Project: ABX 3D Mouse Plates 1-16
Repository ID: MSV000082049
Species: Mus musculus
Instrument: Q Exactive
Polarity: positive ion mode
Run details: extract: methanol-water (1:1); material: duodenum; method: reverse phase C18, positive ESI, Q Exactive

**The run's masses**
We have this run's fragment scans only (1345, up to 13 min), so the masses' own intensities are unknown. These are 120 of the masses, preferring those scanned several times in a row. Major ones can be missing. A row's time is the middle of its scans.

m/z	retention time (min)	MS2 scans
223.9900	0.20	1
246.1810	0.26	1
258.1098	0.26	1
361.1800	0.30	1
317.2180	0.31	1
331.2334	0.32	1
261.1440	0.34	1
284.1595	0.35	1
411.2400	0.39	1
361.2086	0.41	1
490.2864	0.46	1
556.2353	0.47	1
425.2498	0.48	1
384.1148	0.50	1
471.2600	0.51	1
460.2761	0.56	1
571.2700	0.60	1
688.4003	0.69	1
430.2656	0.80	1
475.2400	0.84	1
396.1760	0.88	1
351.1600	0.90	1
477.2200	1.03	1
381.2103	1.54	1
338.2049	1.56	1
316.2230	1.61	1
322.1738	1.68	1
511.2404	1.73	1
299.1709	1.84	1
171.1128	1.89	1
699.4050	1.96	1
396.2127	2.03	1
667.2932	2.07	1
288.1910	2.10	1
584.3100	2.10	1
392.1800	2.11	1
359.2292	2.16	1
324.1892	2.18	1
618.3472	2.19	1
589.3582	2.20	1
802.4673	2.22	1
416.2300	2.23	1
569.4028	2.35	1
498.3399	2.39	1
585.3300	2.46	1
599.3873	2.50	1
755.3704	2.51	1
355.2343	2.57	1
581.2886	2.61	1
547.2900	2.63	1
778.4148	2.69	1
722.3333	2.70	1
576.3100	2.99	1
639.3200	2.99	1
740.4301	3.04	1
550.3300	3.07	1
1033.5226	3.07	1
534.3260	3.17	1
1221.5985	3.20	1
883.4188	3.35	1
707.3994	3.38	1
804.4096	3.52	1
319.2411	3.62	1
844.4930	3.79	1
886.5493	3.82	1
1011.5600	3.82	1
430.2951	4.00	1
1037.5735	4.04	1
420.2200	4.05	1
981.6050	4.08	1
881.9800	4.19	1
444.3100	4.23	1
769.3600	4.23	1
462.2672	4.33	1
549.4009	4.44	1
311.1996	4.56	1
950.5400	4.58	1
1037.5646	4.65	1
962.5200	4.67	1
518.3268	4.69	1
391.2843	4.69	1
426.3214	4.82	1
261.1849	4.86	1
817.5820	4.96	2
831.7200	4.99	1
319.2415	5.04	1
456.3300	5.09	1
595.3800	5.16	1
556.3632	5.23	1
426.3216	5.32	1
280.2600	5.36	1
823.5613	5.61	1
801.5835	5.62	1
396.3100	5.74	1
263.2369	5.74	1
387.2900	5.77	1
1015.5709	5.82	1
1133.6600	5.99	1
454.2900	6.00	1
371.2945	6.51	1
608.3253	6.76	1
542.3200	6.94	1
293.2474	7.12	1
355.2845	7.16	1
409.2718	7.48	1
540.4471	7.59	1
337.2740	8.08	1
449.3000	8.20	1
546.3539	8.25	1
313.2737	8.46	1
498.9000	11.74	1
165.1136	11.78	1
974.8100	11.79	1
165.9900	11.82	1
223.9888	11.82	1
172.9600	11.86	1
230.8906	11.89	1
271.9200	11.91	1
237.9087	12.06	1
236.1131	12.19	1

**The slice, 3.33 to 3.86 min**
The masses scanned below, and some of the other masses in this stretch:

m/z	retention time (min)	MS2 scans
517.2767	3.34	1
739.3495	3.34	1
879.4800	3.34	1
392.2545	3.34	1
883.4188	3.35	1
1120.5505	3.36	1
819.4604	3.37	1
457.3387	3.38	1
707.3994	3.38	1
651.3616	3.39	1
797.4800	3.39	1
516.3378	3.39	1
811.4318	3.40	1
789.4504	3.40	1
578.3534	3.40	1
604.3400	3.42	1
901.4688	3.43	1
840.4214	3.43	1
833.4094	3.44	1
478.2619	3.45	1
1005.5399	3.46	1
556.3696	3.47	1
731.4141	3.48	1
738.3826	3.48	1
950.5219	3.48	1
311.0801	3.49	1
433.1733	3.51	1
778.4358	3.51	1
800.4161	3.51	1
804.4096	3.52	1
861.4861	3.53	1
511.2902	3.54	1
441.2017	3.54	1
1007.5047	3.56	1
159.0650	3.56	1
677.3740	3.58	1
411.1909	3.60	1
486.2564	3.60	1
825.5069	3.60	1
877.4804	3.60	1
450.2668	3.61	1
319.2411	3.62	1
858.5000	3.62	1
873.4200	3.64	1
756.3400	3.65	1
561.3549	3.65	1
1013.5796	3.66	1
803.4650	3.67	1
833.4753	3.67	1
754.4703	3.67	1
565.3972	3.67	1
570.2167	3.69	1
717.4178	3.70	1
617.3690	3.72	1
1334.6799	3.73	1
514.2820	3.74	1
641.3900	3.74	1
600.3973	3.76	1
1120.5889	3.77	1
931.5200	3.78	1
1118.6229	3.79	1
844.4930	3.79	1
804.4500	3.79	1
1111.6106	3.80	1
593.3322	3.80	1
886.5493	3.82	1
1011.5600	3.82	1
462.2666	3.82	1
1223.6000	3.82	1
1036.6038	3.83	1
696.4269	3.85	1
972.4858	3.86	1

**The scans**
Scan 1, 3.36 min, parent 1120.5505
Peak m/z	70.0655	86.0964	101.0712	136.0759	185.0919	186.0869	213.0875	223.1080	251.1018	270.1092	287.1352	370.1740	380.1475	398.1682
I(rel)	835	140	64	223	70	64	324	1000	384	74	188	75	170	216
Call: By mass alone: 136.0759 C8H10NO+, 101.0712 C4H9N2O+, 86.0964 C5H12N+, 70.0655 C4H8N+. No confident formula. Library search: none.

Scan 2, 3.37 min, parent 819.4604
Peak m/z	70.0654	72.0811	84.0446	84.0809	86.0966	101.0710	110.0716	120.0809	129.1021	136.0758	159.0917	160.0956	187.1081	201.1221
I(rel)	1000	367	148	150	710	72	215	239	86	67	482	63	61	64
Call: By mass alone: 159.0917 C10H11N2+, 136.0758 C8H10NO+, 120.0809 C8H10N+, 110.0716 C5H8N3+, 101.0710 C4H9N2O+, 86.0966 C5H12N+, 84.0809 C5H10N+, 84.0446 C4H6NO+, 72.0811 C4H10N+, 70.0654 C4H8N+. No confident formula. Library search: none.

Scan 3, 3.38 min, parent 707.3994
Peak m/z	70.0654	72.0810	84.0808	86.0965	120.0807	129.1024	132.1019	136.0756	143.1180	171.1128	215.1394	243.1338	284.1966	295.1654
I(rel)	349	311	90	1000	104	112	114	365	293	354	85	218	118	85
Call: By mass alone: 171.1128 C8H15N2O2+, 143.1180 C7H15N2O+, 136.0756 C8H10NO+, 132.1019 C6H14NO2+, 120.0807 C8H10N+, 86.0965 C5H12N+, 84.0808 C5H10N+, 72.0810 C4H10N+, 70.0654 C4H8N+. No confident formula. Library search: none.

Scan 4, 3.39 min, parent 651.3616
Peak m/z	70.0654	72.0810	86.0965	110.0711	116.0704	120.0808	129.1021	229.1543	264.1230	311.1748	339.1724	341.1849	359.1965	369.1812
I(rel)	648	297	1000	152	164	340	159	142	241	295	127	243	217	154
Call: Tentative composition C32H51N4O10+. This ion alone may not settle the call.
Peak formulas, by exact mass: 70.0654 = C4H8N+; 72.0810 = C4H10N+; 86.0965 = C5H12N+; 110.0711 = C5H8N3+; 116.0704 = C5H10NO2+; 120.0808 = C8H10N+; 229.1543 = C11H21N2O3+; 264.1230 = C14H18NO4+; 311.1748 = C19H23N2O2+; 339.1724 = C23H21N3+•; 341.1849 = C20H25N2O3+; 359.1965 = C20H27N2O4+; 369.1812 = C21H25N2O4+

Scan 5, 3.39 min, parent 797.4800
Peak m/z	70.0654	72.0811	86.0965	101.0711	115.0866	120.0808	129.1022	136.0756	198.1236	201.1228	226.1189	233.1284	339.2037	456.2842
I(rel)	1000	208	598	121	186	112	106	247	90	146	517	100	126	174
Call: By mass alone: 136.0756 C8H10NO+, 120.0808 C8H10N+, 115.0866 C5H11N2O+, 101.0711 C4H9N2O+, 86.0965 C5H12N+, 72.0811 C4H10N+, 70.0654 C4H8N+. No confident formula. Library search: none.

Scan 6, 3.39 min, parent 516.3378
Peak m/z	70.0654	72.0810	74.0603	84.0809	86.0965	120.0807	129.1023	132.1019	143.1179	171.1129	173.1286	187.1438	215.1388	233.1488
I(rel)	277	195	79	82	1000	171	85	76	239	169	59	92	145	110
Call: C24H46N5O7+; most likely C24H45N5O7 as [M+H]+. No structure assigned.
Peak formulas, by exact mass: 70.0654 = C4H8N+; 72.0810 = C4H10N+; 74.0603 = C3H8NO+; 84.0809 = C5H10N+; 86.0965 = C5H12N+; 120.0807 = C8H10N+; 132.1019 = C6H14NO2+; 143.1179 = C7H15N2O+; 171.1129 = C8H15N2O2+; 173.1286 = C8H17N2O2+; 187.1438 = C9H19N2O2+; 215.1388 = C10H19N2O3+; 233.1488 = C10H21N2O4+

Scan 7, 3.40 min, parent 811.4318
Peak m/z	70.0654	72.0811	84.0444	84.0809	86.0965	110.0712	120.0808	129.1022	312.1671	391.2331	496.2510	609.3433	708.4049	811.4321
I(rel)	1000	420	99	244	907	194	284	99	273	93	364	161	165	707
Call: C38H60N8NaO10+; most likely C38H60N8O10 as [M+Na]+. No structure assigned. Likely class: Polypeptides. This ion alone may not settle the call.
Peak formulas, by exact mass: 70.0654 = C4H8N+; 72.0811 = C4H10N+; 84.0444 = C4H6NO+; 84.0809 = C5H10N+; 86.0965 = C5H12N+; 110.0712 = C5H8N3+; 120.0808 = C8H10N+; 708.4049 = C35H55N7NaO7+ (C3H5NO3 lost); 811.4321 = C38H60N8NaO10+ precursor

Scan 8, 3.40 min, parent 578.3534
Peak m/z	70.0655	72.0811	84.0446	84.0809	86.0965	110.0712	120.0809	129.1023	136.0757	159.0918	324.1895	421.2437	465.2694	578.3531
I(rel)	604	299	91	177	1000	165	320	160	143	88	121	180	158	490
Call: C27H49N5NaO7+; most likely C27H49N5O7 as [M+Na]+. No structure assigned. This ion alone may not settle the call.
Peak formulas, by exact mass: 70.0655 = C4H8N+; 72.0811 = C4H10N+; 84.0446 = C4H6NO+; 84.0809 = C5H10N+; 86.0965 = C5H12N+; 110.0712 = C5H8N3+; 120.0809 = C8H10N+; 136.0757 = C8H10NO+; 159.0918 = C10H11N2+; 324.1895 = C14H27N3NaO4+; 578.3531 = C27H49N5NaO7+ precursor

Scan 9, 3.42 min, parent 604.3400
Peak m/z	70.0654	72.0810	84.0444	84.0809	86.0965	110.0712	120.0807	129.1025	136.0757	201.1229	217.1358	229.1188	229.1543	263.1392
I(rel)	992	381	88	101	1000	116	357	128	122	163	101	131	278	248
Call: By mass alone: 136.0757 C8H10NO+, 120.0807 C8H10N+, 110.0712 C5H8N3+, 86.0965 C5H12N+, 84.0809 C5H10N+, 84.0444 C4H6NO+, 72.0810 C4H10N+, 70.0654 C4H8N+. No confident formula. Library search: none.

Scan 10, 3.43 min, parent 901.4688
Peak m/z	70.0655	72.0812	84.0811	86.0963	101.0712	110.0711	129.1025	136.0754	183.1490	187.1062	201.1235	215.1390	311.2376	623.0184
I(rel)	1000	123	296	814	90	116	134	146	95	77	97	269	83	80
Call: By mass alone: 110.0711 C5H8N3+, 101.0712 C4H9N2O+, 86.0963 C5H12N+, 84.0811 C5H10N+, 72.0812 C4H10N+, 70.0655 C4H8N+. No confident formula. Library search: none.

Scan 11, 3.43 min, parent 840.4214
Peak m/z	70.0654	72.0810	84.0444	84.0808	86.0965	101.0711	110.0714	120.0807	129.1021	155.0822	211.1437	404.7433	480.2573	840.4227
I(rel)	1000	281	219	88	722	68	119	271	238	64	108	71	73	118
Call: By mass alone: 120.0807 C8H10N+, 110.0714 C5H8N3+, 101.0711 C4H9N2O+, 86.0965 C5H12N+, 84.0808 C5H10N+, 84.0444 C4H6NO+, 72.0810 C4H10N+, 70.0654 C4H8N+. No confident formula. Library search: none.

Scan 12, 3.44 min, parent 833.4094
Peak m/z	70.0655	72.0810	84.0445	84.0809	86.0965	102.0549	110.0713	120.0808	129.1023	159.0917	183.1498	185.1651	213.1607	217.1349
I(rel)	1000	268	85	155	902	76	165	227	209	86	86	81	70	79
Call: By mass alone: 159.0917 C10H11N2+, 120.0808 C8H10N+, 110.0713 C5H8N3+, 102.0549 C4H8NO2+, 86.0965 C5H12N+, 84.0809 C5H10N+, 84.0445 C4H6NO+, 72.0810 C4H10N+, 70.0655 C4H8N+. No confident formula. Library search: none.

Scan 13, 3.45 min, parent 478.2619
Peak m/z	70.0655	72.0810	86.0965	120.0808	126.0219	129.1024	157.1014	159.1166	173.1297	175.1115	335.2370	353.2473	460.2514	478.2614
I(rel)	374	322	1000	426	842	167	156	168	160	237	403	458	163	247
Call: Tentative composition C26H40NO5S+.
Peak formulas, by exact mass: 70.0655 = C4H8N+; 72.0810 = C4H10N+; 86.0965 = C5H12N+; 120.0808 = C8H10N+; 126.0219 = C2H8NO3S+; 157.1014 = C12H13+; 159.1166 = C12H15+; 175.1115 = C12H15O+; 335.2370 = C24H31O+; 353.2473 = C24H33O2+ (C2H7NO3S lost); 460.2514 = C26H38NO4S+ (H2O lost); 478.2614 = C26H40NO5S+ precursor

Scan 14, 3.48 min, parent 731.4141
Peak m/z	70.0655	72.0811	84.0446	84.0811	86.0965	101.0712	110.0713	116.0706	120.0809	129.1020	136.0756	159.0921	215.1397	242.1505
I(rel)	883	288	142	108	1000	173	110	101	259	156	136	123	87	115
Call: By mass alone: 159.0921 C10H11N2+, 136.0756 C8H10NO+, 120.0809 C8H10N+, 116.0706 C5H10NO2+, 110.0713 C5H8N3+, 101.0712 C4H9N2O+, 86.0965 C5H12N+, 84.0811 C5H10N+, 84.0446 C4H6NO+, 72.0811 C4H10N+, 70.0655 C4H8N+. No confident formula. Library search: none.

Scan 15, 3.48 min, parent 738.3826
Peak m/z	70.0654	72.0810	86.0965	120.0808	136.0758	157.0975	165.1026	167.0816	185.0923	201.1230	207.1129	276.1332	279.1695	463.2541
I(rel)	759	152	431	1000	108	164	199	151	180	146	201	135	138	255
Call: C37H52N7O9+; most likely C37H51N7O9 as [M+H]+. No structure assigned.
Peak formulas, by exact mass: 70.0654 = C4H8N+; 72.0810 = C4H10N+; 86.0965 = C5H12N+; 120.0808 = C8H10N+; 136.0758 = C8H10NO+; 157.0975 = C7H13N2O2+; 165.1026 = C9H13N2O+; 167.0816 = C8H11N2O2+; 185.0923 = C8H13N2O3+; 201.1230 = C9H17N2O3+; 207.1129 = C11H15N2O2+; 279.1695 = C15H23N2O3+

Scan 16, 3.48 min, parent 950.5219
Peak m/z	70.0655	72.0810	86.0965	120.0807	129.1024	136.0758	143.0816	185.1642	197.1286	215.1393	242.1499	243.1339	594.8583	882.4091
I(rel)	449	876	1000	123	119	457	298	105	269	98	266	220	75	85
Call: By mass alone: 143.0816 C6H11N2O2+, 136.0758 C8H10NO+, 120.0807 C8H10N+, 86.0965 C5H12N+, 72.0810 C4H10N+, 70.0655 C4H8N+. No confident formula. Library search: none.

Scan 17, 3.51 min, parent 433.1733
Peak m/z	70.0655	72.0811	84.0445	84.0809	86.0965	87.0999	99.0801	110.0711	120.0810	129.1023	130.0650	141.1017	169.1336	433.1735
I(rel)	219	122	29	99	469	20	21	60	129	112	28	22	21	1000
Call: Tentative composition C23H26N2NaO5+.
Peak formulas, by exact mass: 70.0655 = C4H8N+; 72.0811 = C4H10N+; 84.0445 = C4H6NO+; 84.0809 = C5H10N+; 86.0965 = C5H12N+; 99.0801 = C6H11O+; 120.0810 = C8H10N+; 130.0650 = C9H8N+; 141.1017 = C7H13N2O+; 169.1336 = C9H17N2O+; 433.1735 = C23H26N2NaO5+ precursor

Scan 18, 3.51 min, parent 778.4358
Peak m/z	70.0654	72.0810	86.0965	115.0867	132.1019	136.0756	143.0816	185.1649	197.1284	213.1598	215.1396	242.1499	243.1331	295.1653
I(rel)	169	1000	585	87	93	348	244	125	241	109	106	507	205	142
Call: Tentative composition C37H60N7O11+.
Peak formulas, by exact mass: 70.0654 = C4H8N+; 72.0810 = C4H10N+; 86.0965 = C5H12N+; 115.0867 = C5H11N2O+; 132.1019 = C6H14NO2+; 136.0756 = C8H10NO+; 143.0816 = C6H11N2O2+; 185.1649 = C10H21N2O+; 197.1284 = C10H17N2O2+; 213.1598 = C11H21N2O2+; 215.1396 = C10H19N2O3+; 242.1499 = C11H20N3O3+; 295.1653 = C15H23N2O4+

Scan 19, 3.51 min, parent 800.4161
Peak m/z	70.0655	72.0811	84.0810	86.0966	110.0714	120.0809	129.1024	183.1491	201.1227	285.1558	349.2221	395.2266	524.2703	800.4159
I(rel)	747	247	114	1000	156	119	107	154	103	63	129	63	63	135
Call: Tentative composition C37H59N7NaO11+. This ion alone may not settle the call.
Peak formulas, by exact mass: 70.0655 = C4H8N+; 72.0811 = C4H10N+; 84.0810 = C5H10N+; 86.0966 = C5H12N+; 110.0714 = C5H8N3+; 120.0809 = C8H10N+; 183.1491 = C10H19N2O+; 201.1227 = C9H17N2O3+; 285.1558 = C12H21N4O4+; 800.4159 = C37H59N7NaO11+ precursor

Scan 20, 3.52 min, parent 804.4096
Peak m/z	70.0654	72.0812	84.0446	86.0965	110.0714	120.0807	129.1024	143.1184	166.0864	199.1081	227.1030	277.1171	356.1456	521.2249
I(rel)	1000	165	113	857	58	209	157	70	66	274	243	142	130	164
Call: Tentative composition C38H58N7O12+.
Peak formulas, by exact mass: 70.0654 = C4H8N+; 72.0812 = C4H10N+; 84.0446 = C4H6NO+; 86.0965 = C5H12N+; 110.0714 = C5H8N3+; 120.0807 = C8H10N+; 143.1184 = C7H15N2O+; 166.0864 = C9H12NO2+; 199.1081 = C9H15N2O3+; 227.1030 = C10H15N2O4+; 277.1171 = C12H15N5O3+•; 521.2249 = C24H33N4O9+

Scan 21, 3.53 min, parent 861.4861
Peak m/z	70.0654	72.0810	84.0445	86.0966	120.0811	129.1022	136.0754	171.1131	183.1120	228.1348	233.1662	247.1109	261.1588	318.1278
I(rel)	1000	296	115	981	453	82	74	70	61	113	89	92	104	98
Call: By mass alone: 171.1131 C8H15N2O2+, 120.0811 C8H10N+, 86.0966 C5H12N+, 84.0445 C4H6NO+, 72.0810 C4H10N+, 70.0654 C4H8N+. No confident formula. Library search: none.

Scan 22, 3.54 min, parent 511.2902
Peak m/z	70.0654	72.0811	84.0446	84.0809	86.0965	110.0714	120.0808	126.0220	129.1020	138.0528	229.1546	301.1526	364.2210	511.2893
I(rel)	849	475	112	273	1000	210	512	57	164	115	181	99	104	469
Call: C26H40N4NaO5+; most likely C26H40N4O5 as [M+Na]+. No structure assigned. Likely class: Polypeptides. This ion alone may not settle the call.
Peak formulas, by exact mass: 70.0654 = C4H8N+; 72.0811 = C4H10N+; 84.0446 = C4H6NO+; 84.0809 = C5H10N+; 86.0965 = C5H12N+; 110.0714 = C5H8N3+; 120.0808 = C8H10N+; 138.0528 = C5H9NNaO2+; 229.1546 = C11H21N2O3+; 301.1526 = C15H22N2NaO3+; 364.2210 = C17H31N3NaO4+ (C9H9NO lost); 511.2893 = C26H40N4NaO5+ precursor

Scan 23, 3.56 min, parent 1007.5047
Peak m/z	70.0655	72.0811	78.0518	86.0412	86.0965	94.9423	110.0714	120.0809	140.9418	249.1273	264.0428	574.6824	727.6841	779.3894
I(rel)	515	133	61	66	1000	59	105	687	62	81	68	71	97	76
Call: By mass alone: 120.0809 C8H10N+, 110.0714 C5H8N3+, 86.0965 C5H12N+, 72.0811 C4H10N+, 70.0655 C4H8N+. No confident formula. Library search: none.

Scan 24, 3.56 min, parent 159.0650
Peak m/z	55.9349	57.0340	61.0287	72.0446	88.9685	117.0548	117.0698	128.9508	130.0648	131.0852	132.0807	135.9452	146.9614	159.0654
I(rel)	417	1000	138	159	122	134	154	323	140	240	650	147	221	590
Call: C7H11O4+; most likely C7H10O4 as [M+H]+. No structure assigned.

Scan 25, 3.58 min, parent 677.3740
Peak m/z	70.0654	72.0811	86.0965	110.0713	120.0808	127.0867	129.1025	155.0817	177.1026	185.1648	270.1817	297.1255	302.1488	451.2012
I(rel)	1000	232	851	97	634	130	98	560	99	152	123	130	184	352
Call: By mass alone: 155.0817 C7H11N2O2+, 127.0867 C6H11N2O+, 120.0808 C8H10N+, 110.0713 C5H8N3+, 86.0965 C5H12N+, 72.0811 C4H10N+, 70.0654 C4H8N+. No confident formula. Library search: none.

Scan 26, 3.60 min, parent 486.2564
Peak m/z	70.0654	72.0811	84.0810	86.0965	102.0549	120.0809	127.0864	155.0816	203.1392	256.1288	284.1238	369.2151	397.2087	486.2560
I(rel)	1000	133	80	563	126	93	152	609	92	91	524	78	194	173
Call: C21H36N5O8+; most likely C21H35N5O8 as [M+H]+. No structure assigned.
Possible structures for C21H35N5O8 [M+H]+ (probability): CCC(C)C(NC(=O)C(CCC(=O)O)NC(=O)CNC(=O)C1CCCN1)C(=O)NC(C)C(=O)O (in silico), p=7%; CC(C)CC(NC(=O)C(CCC(=O)O)NC(=O)CNC(=O)C1CCCN1)C(=O)NC(C)C(=O)O (in silico), p=3%; none of these, p=90%
Peak formulas, by exact mass: 70.0654 = C4H8N+; 72.0811 = C4H10N+; 84.0810 = C5H10N+; 86.0965 = C5H12N+; 102.0549 = C4H8NO2+; 120.0809 = C8H10N+; 127.0864 = C6H11N2O+; 155.0816 = C7H11N2O2+; 203.1392 = C9H19N2O3+; 256.1288 = C11H18N3O4+; 284.1238 = C12H18N3O5+; 397.2087 = C18H29N4O6+ (C3H7NO2 lost); 486.2560 = C21H36N5O8+ precursor

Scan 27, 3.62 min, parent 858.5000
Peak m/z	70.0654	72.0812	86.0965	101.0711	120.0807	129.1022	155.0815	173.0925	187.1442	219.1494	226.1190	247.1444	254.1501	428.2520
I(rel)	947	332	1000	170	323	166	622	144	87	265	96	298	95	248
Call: By mass alone: 173.0925 C7H13N2O3+, 155.0815 C7H11N2O2+, 120.0807 C8H10N+, 101.0711 C4H9N2O+, 86.0965 C5H12N+, 72.0812 C4H10N+, 70.0654 C4H8N+. No confident formula. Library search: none.

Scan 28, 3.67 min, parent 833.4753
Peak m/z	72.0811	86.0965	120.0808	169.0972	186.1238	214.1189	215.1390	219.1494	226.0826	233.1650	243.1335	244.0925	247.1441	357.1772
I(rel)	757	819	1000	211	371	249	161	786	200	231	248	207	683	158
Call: C40H65N8O11+; most likely C40H64N8O11 as [M+H]+. No structure assigned.
Peak formulas, by exact mass: 72.0811 = C4H10N+; 86.0965 = C5H12N+; 120.0808 = C8H10N+; 169.0972 = C8H13N2O2+; 186.1238 = C8H16N3O2+; 214.1189 = C9H16N3O3+; 215.1390 = C10H19N2O3+; 219.1494 = C13H19N2O+; 226.0826 = C9H12N3O4+; 233.1650 = C14H21N2O+; 243.1335 = C11H19N2O4+; 244.0925 = C9H14N3O5+; 247.1441 = C14H19N2O2+

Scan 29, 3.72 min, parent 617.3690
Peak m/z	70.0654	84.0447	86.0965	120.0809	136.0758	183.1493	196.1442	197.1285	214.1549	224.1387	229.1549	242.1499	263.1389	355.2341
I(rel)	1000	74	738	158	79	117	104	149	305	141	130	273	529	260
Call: C31H49N6O7+; most likely C31H48N6O7 as [M+H]+. No structure assigned.
Peak formulas, by exact mass: 70.0654 = C4H8N+; 84.0447 = C4H6NO+; 86.0965 = C5H12N+; 120.0809 = C8H10N+; 136.0758 = C8H10NO+; 183.1493 = C10H19N2O+; 196.1442 = C10H18N3O+; 197.1285 = C10H17N2O2+; 214.1549 = C10H20N3O2+; 224.1387 = C11H18N3O2+; 229.1549 = C11H21N2O3+; 242.1499 = C11H20N3O3+; 263.1389 = C14H19N2O3+; 355.2341 = C17H31N4O4+

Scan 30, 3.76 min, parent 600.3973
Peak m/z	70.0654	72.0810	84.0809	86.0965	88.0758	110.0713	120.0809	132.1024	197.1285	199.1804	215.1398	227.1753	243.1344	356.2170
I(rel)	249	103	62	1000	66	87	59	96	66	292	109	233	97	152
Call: C29H54N5O8+; most likely C29H53N5O8 as [M+H]+. No structure assigned.
Peak formulas, by exact mass: 70.0654 = C4H8N+; 72.0810 = C4H10N+; 84.0809 = C5H10N+; 86.0965 = C5H12N+; 88.0758 = C4H10NO+; 110.0713 = C5H8N3+; 120.0809 = C8H10N+; 132.1024 = C6H14NO2+; 197.1285 = C10H17N2O2+; 199.1804 = C11H23N2O+; 215.1398 = C10H19N2O3+; 227.1753 = C12H23N2O2+; 243.1344 = C11H19N2O4+; 356.2170 = C17H30N3O5+

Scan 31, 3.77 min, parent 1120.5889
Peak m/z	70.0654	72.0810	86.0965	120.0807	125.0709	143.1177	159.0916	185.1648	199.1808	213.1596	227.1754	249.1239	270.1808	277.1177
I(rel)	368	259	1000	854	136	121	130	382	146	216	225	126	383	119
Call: By mass alone: 159.0916 C10H11N2+, 143.1177 C7H15N2O+, 125.0709 C6H9N2O+, 120.0807 C8H10N+, 86.0965 C5H12N+, 72.0810 C4H10N+, 70.0654 C4H8N+. No confident formula. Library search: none.

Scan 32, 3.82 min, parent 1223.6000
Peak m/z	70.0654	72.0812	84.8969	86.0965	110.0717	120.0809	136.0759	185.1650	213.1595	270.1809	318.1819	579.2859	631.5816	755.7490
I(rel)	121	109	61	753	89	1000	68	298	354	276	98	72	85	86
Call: By mass alone: 136.0759 C8H10NO+, 120.0809 C8H10N+, 86.0965 C5H12N+, 72.0812 C4H10N+, 70.0654 C4H8N+. No confident formula. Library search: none.

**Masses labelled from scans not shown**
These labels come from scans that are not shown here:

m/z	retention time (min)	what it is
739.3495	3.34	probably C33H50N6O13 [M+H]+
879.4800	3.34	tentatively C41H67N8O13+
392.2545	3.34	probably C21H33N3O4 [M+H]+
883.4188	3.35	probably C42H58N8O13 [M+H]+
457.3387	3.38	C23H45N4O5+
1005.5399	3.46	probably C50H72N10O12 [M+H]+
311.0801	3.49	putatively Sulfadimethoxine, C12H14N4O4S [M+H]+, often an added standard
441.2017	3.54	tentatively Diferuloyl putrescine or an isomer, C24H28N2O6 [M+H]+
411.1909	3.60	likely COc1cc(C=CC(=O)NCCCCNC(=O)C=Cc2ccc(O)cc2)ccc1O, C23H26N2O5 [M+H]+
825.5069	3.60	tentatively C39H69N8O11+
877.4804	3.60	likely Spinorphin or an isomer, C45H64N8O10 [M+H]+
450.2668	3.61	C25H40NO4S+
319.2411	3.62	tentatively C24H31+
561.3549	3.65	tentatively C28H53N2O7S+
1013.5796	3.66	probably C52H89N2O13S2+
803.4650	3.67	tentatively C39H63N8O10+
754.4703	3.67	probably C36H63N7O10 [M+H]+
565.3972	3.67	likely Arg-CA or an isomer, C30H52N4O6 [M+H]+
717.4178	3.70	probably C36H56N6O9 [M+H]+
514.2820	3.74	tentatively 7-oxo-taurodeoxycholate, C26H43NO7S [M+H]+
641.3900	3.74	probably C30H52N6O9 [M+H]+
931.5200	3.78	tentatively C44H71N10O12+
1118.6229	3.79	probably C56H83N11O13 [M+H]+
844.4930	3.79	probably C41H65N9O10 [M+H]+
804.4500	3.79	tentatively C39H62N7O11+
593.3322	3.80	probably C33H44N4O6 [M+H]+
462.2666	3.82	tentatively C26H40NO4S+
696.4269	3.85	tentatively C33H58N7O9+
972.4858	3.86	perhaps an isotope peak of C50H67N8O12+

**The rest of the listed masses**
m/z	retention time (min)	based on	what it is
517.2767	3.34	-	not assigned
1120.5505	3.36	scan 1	not assigned
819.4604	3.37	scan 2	not assigned
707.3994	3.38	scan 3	not assigned
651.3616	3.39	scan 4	tentatively C32H51N4O10+
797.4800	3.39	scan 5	not assigned
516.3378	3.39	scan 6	probably C24H45N5O7 [M+H]+
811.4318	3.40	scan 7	probably C38H60N8O10 [M+Na]+
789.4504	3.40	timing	probably [M+H]+ of the molecule that gives 811.4318 (C38H60N8O10)
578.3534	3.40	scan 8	probably C27H49N5O7 [M+Na]+
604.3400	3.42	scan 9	not assigned
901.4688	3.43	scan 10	not assigned
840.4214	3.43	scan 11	not assigned
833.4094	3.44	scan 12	not assigned
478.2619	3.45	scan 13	tentatively C26H40NO5S+
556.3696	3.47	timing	probably [M+H]+ of the molecule that gives 578.3534 (C27H49N5O7)
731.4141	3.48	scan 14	not assigned
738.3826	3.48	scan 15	probably C37H51N7O9 [M+H]+
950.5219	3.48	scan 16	not assigned
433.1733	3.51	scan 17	tentatively C23H26N2NaO5+
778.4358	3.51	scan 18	tentatively C37H60N7O11+
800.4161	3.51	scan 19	tentatively C37H59N7NaO11+
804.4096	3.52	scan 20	tentatively C38H58N7O12+
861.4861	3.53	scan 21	not assigned
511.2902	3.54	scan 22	probably C26H40N4O5 [M+Na]+
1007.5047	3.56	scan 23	not assigned
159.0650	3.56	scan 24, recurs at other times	probably C7H10O4 [M+H]+ (perhaps background, or a peak's tail)
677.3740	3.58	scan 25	not assigned
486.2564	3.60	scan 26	probably C21H35N5O8 [M+H]+
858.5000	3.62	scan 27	not assigned
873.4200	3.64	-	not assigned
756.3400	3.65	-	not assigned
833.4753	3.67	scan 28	probably C40H64N8O11 [M+H]+
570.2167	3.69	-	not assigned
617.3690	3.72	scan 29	probably C31H48N6O7 [M+H]+
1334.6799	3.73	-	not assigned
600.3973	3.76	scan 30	probably C29H53N5O8 [M+H]+
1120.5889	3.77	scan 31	not assigned
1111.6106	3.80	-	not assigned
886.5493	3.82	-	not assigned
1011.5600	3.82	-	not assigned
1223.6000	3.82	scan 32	not assigned
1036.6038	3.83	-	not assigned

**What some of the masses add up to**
- At 3.40 min, 2 masses probably come from one molecule, C38H60N8O10: 811.4318 [M+Na]+ and 789.4504 [M+H]+.
- At 3.40 min, 2 masses probably come from one molecule, C27H49N5O7: 578.3534 [M+Na]+ and 556.3696 [M+H]+.